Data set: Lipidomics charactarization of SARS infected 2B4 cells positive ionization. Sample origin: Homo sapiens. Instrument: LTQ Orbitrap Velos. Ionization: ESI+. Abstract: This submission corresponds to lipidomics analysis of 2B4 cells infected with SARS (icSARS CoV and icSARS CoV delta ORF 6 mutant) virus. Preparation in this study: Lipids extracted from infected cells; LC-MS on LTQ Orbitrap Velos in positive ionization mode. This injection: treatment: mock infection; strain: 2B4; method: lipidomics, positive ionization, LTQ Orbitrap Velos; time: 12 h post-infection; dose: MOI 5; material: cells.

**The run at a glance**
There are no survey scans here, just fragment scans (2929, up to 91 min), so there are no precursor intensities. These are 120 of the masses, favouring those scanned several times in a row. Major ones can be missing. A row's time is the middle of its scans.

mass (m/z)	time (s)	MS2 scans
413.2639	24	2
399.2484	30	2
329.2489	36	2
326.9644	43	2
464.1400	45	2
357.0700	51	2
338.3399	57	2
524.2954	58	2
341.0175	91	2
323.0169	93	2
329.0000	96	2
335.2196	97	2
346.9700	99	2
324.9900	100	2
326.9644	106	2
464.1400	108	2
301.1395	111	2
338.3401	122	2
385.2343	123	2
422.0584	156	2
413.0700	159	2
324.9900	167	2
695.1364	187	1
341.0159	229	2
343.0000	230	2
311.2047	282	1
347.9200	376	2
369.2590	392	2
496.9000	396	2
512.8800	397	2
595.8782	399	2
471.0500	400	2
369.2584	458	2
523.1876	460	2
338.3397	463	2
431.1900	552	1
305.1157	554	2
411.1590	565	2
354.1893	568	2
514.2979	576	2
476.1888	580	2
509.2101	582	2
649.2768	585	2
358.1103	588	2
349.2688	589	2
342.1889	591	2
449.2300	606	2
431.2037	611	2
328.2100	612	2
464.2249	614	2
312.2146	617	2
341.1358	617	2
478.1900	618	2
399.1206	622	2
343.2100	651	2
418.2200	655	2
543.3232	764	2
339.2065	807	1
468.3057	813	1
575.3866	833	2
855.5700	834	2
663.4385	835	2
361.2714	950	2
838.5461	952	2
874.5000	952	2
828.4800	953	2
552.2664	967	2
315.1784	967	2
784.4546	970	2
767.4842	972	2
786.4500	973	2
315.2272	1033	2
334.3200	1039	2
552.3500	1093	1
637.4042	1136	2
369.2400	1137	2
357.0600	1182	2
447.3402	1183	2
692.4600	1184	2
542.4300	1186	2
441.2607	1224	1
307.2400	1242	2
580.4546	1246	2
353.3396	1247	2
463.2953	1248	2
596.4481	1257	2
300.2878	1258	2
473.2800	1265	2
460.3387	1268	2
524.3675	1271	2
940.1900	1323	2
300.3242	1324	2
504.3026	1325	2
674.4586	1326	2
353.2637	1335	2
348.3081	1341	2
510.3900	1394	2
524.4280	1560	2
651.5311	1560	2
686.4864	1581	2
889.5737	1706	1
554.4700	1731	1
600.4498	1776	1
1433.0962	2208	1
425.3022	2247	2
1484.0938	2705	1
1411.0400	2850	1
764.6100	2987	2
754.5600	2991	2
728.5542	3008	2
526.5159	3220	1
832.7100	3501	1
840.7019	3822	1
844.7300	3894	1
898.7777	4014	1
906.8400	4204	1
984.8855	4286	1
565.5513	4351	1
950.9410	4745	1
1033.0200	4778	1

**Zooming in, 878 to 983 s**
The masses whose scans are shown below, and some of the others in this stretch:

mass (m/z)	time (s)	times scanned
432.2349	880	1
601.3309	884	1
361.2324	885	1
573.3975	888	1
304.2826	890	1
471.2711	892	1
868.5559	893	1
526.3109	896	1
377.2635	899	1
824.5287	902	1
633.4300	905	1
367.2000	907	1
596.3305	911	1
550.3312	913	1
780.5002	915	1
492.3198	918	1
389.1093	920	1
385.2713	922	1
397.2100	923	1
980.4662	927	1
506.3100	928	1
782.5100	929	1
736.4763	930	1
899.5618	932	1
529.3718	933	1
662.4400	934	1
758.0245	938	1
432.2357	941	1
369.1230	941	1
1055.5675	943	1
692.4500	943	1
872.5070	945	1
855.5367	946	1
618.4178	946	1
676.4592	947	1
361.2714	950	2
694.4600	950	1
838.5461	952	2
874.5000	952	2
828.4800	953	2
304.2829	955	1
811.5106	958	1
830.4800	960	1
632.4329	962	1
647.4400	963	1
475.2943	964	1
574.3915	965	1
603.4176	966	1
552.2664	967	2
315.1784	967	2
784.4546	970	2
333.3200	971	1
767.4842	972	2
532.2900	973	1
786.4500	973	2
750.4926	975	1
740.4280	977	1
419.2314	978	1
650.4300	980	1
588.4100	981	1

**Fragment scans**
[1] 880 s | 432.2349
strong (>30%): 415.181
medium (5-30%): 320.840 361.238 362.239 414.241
Ion formula probably C24H34NO6+. A better scan would help confirm this. Some main peaks are unassigned, so the spectrum may be mixed.

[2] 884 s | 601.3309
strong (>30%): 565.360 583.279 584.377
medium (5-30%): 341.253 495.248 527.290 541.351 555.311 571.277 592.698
Ion formula probably C27H54O12P+. A better scan would help confirm this. Some main peaks are unassigned, so the spectrum may be mixed.

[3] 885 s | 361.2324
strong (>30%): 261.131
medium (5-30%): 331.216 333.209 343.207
Ion formula probably C20H34NaO4+. Another ion of the same compound would help confirm this. Some main peaks are unassigned, so the spectrum may be mixed.

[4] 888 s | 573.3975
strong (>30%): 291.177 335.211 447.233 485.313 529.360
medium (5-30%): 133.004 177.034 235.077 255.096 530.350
Ion formula probably C31H57O9+. A better scan would help confirm this.

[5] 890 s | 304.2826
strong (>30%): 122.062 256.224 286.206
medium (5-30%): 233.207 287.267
Ion formula probably C17H38NO3+. A better scan would help confirm this.

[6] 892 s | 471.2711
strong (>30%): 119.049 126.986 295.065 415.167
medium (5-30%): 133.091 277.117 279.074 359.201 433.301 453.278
Ion formula probably C28H39O6+. A better scan would help confirm this. Some main peaks are unassigned, so the spectrum may be mixed.

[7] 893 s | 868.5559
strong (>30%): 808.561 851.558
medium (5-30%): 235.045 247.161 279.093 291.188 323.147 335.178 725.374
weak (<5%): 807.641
Ion formula C43H82NO16+; adduct and structure open. A better scan would help confirm this.
Annotated peaks: 335.178 C26H23+ | 323.147 C17H23O6+ | 235.045 C8H11O8+

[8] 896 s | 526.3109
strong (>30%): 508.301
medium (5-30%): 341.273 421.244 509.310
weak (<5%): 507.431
Tentatively the lipid LPS 18:0 (C24H48NO9P, [M+H]+). A better scan would help confirm this.
Annotated peaks: 508.301 C24H47NO8P+ loss of H2O

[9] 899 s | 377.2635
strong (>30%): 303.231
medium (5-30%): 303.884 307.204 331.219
Ion formula probably C21H38NaO4+. A better scan would help confirm this.
Annotated peaks: 331.219 C19H32NaO3+ loss of C2H6O

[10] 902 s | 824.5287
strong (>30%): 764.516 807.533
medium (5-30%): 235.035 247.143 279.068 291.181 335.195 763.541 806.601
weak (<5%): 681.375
Ion formula probably C41H78NO15+. A better scan would help confirm this.
Annotated peaks: 764.516 C39H74NO13+ loss of C2H4O2 | 291.181 C14H27O6+ | 279.068 C10H15O9+

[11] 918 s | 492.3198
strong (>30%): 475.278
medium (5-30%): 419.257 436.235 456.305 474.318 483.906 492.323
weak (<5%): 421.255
Ion formula probably C28H47NO4P+. Another ion of the same compound would help confirm this. Some main peaks are unassigned, so the spectrum may be mixed.

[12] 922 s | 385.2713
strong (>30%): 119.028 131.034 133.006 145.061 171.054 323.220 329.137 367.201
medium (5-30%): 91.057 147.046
Ion formula probably C25H37O3+. A better scan would help confirm this. Some main peaks are unassigned, so the spectrum may be mixed.

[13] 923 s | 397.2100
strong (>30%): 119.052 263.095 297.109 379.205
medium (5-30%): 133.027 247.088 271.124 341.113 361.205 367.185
Ion formula probably C23H29N2O4+.
Annotated peaks: 297.109 C18H17O4+ loss of C5H12N2 | 133.027 C8H5O2+

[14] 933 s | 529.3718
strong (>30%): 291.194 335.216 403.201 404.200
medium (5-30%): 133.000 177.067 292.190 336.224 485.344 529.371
Ion formula C29H53O8+; adduct and structure open. A better scan would help confirm this. Some main peaks are unassigned, so the spectrum may be mixed.

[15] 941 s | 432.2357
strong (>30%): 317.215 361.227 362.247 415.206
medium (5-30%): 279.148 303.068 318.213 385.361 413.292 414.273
Ion formula probably C24H34NO6+. A better scan would help confirm this.
Annotated peaks: 415.206 C24H31O6+ loss of NH3

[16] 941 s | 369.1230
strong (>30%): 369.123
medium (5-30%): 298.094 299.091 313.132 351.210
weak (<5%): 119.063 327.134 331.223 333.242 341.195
Ion formula C21H22O4P+; adduct and structure open. A better scan would help confirm this.

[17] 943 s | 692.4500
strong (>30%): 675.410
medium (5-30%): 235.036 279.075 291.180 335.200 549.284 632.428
Precursor loses C2H4O2 to 632.428. Formula candidates: C35H67NO10P+, score 0.09. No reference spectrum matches.

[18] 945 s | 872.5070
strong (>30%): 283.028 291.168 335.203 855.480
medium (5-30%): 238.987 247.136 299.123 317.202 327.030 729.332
Ion formula probably C48H74NO13+. A better scan would help confirm this.
Annotated peaks: 855.480 C48H71O13+ loss of NH3 | 283.028 C8H11O11+

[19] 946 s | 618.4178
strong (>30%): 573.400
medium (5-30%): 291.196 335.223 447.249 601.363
Ion formula probably C32H60NO10+. A better scan would help confirm this.
Annotated peaks: 573.400 C31H57O9+ loss of CH3NO | 291.196 C18H27O3+

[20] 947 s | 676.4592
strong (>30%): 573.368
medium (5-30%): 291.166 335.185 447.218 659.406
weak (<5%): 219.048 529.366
Ion formula C35H66NO11+; adduct and structure open. A better scan would help confirm this.

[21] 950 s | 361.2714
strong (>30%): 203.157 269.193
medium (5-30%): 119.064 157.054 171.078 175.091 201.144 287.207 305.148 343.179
Ion formula probably C23H37O3+. A better scan would help confirm this. Some main peaks are unassigned, so the spectrum may be mixed.

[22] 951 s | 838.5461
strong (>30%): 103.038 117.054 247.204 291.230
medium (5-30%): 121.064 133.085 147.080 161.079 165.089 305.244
Tentatively CCCCCCCCCc1ccc(OCCOCCOCCOCCOCCOCCOCCOCCOCCOCCOCCOCCOCC(=O)OC)cc1 or a related isomer (C42H76O15, [M+NH4]+).
Structure candidates for C42H76O15 [M+NH4]+, most likely first: CCCCCCCCCc1ccc(OCCOCCOCCOCCOCCOCCOCCOCCOCCOCCOCCOCCOCC(=O)OC)cc1, p=38% | CCCCCCCCCc1ccc(OCCOCCOCCOCCOCCOCCOCCOCCOCCOCCOCCOCCOCCC(=O)O)cc1, p=18% | not listed, p=44%
Annotated peaks: 305.244 C20H33O2+ | 291.230 C19H31O2+ | 247.204 C17H27O+ | 165.089 C10H13O2+ | 161.079 C7H13O4+ | 147.080 C10H11O+ | 133.085 C6H13O3+ | 121.064 C8H9O+ | 117.054 C5H9O3+ | 103.038 C4H7O3+

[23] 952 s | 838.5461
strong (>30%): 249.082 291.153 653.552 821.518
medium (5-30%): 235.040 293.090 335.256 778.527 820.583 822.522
Ion formula probably C42H80NO15+. A better scan would help confirm this.
Annotated peaks: 821.518 C42H77O15+ loss of NH3 | 778.527 C40H76NO13+ loss of C2H4O2 | 335.256 C21H35O3+

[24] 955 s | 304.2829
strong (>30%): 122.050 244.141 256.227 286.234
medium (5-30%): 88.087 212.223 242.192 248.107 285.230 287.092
Ion formula probably C17H38NO3+. A better scan would help confirm this.

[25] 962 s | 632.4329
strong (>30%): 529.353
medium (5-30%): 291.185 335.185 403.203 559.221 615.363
Ion C33H62NO10+, likely [M+NH4]+ of C33H58O10; structure open. A better scan would help confirm this.
Structure candidates for C33H58O10 [M+NH4]+, most likely first: CCCCCCCCCc1ccc(OCCOCCOCCOCCOCCOCCOCCOCCC(=O)OC)cc1, p=34% | CCCCCCCCCc1ccc(OCCOCCOCCOCCOCCOCCOCCOCCOCC=O)cc1, p=5% | CCCCCCCCCc1ccc(OCCOCCOCCOCCOCCOCCOCCOCCOC(C)=O)cc1, p=3% | not listed, p=58%
Annotated peaks: 529.353 C32H49O6+ | 335.185 C19H27O5+

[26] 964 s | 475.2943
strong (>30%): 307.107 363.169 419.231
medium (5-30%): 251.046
Ion C28H44O4P+, likely [M+H]+ of C28H43O4P; structure open. Class: Organic phosphoric acids and derivatives.
Structure candidates for C28H43O4P [M+H]+, most likely first: bis(2,4-ditert-butylphenyl) hydrogen phosphate, CC(C)(C)c1ccc(OP(=O)(O)Oc2ccc(C(C)(C)C)cc2C(C)(C)C)c(C(C)(C)C)c1, p=36% | not listed, p=64%
Annotated peaks: 419.231 C24H36O4P+ loss of C4H8 | 363.169 C20H28O4P+ loss of C8H16 | 307.107 C16H20O4P+ loss of C12H24

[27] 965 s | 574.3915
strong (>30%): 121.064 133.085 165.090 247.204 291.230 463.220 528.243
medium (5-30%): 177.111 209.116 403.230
[M+NH4]+ of C30H52O9; best candidate, uncertain: CCCCCCCCCc1ccc(OCCOCCOCCOCCOCCOCCOCCC(=O)O)cc1.
Structure candidates for C30H52O9 [M+NH4]+, most likely first: CCCCCCCCCc1ccc(OCCOCCOCCOCCOCCOCCOCCC(=O)O)cc1, p=56% | CCCCCCCCCc1ccc(OCCOCCOCCOCCOCCOCCOCC(=O)OC)cc1, p=4% | not listed, p=40%
Annotated peaks: 403.230 C20H35O8+ loss of C10H21NO | 291.230 C19H31O2+ | 247.204 C17H27O+ | 209.116 C12H17O3+ | 177.111 C8H17O4+ | 165.090 C10H13O2+ | 133.085 C6H13O3+ | 121.064 C8H9O+

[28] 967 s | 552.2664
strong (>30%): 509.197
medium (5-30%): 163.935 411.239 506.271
Ion formula C26H44NNaO8P+; adduct and structure open. A better scan would help confirm this. Some main peaks are unassigned, so the spectrum may be mixed.

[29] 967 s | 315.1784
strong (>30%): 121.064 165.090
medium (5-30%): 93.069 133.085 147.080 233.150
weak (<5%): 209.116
[M+H]+ of C16H26O6; best candidate, uncertain: 2-[2-[2-[2-(2-phenoxyethoxy)ethoxy]ethoxy]ethoxy]ethanol, OCCOCCOCCOCCOCCOc1ccccc1.
Structure candidates for C16H26O6 [M+H]+, most likely first: 2-[2-[2-[2-(2-phenoxyethoxy)ethoxy]ethoxy]ethoxy]ethanol, OCCOCCOCCOCCOCCOc1ccccc1, p=64% | not listed, p=36%
Annotated peaks: 209.116 C12H17O3+ loss of C4H10O3 | 165.090 C10H13O2+ loss of C6H14O4 | 147.080 C10H11O+ | 133.085 C6H13O3+ loss of C10H14O3 | 121.064 C8H9O+ loss of C8H18O5 | 93.069 C7H9+

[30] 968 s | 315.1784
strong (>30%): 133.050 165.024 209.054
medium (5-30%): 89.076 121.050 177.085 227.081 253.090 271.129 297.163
Ion formula C16H27O6+; adduct and structure open. A better scan would help confirm this. Some main peaks are unassigned, so the spectrum may be mixed.

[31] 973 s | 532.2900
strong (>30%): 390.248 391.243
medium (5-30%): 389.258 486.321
Formula candidates: C26H46NO8S+, score 0.12. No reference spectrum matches.

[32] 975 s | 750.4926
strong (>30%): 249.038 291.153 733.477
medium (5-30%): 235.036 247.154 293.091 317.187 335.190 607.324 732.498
Ion formula C38H72NO13+; adduct and structure open. A better scan would help confirm this.
Annotated peaks: 733.477 C38H69O13+ loss of NH3 | 607.324 C29H51O13+ loss of C9H21N | 317.187 C23H25O+ | 249.038 C12H9O6+ | 247.154 C12H23O5+

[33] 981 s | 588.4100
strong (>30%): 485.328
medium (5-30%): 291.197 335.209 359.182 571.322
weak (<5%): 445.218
Ion C31H58NO9+, likely [M+NH4]+ of C31H54O9; structure open. A better scan would help confirm this.
Structure candidates for C31H54O9 [M+NH4]+, most likely first: CCCCCCCCCc1ccc(OCCOCCOCCOCCOCCOCCOCCC(=O)OC)cc1, p=30% | CCCCCCCCCc1ccc(OCCOCCOCCOCCOCCOCCOCCCC(=O)O)cc1, p=9% | not listed, p=61%
Annotated peaks: 485.328 C30H45O5+ | 335.209 C16H31O7+

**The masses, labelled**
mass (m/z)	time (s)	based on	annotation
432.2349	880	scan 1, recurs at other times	tentatively C24H34NO6+ (the spectrum may be mixed) (perhaps background, or a peak's tail)
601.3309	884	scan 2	tentatively C27H54O12P+ (the spectrum may be mixed)
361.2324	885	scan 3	tentatively C20H34NaO4+ (the spectrum may be mixed)
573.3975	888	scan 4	tentatively C31H57O9+
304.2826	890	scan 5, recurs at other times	tentatively C17H38NO3+ (perhaps background, or a peak's tail)
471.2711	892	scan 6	tentatively C28H39O6+ (the spectrum may be mixed)
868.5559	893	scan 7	probably C43H82NO16+
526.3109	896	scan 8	tentatively LPS 18:0, C24H48NO9P [M+H]+
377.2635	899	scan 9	tentatively C21H38NaO4+
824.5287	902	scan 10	tentatively C41H78NO15+
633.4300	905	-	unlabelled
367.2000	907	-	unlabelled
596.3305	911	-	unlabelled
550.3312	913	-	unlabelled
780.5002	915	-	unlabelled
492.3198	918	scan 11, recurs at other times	tentatively C28H47NO4P+ (the spectrum may be mixed) (perhaps background, or a peak's tail)
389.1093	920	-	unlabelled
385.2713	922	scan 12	tentatively C25H37O3+ (the spectrum may be mixed)
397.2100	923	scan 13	tentatively C23H29N2O4+
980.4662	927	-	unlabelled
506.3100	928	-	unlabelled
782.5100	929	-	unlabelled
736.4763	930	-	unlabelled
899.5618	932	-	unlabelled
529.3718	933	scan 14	probably C29H53O8+ (the spectrum may be mixed)
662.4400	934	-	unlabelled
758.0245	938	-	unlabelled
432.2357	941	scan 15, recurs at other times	tentatively C24H34NO6+ (perhaps background, or a peak's tail)
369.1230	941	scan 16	probably C21H22O4P+
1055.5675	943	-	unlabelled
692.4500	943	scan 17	unlabelled
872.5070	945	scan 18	tentatively C48H74NO13+
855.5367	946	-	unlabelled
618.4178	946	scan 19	tentatively C32H60NO10+
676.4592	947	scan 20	probably C35H66NO11+
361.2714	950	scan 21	tentatively C23H37O3+ (the spectrum may be mixed)
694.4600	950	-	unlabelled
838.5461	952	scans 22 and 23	tentatively CCCCCCCCCc1ccc(OCCOCCOCCOCCOCCOCCOCCOCCOCCOCCOCCOCCOCC(=O)OC)cc1 or an isomer, C42H76O15 [M+NH4]+, usually a lab contaminant
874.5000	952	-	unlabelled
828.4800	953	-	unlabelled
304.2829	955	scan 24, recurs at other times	tentatively C17H38NO3+ (perhaps background, or a peak's tail)
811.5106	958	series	likely an ethoxylated polymer, one of a series 44.026 Da apart in neutral mass
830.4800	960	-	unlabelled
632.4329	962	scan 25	probably C33H58O10 [M+NH4]+
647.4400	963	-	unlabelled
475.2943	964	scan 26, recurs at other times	probably C28H43O4P [M+H]+ (perhaps background, or a peak's tail)
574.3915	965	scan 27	tentatively CCCCCCCCCc1ccc(OCCOCCOCCOCCOCCOCCOCCC(=O)O)cc1, C30H52O9 [M+NH4]+, usually a lab contaminant
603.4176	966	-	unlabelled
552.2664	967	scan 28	probably C26H44NNaO8P+ (the spectrum may be mixed)
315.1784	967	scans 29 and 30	tentatively 2-[2-[2-[2-(2-phenoxyethoxy)ethoxy]ethoxy]ethoxy]ethanol, C16H26O6 [M+H]+, usually a lab contaminant
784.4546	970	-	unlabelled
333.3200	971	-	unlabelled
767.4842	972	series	likely an ethoxylated polymer, one of a series 44.026 Da apart in neutral mass
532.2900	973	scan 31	unlabelled
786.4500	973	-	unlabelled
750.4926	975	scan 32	probably C38H72NO13+
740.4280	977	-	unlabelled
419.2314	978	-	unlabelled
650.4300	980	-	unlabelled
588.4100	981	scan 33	probably C31H54O9 [M+NH4]+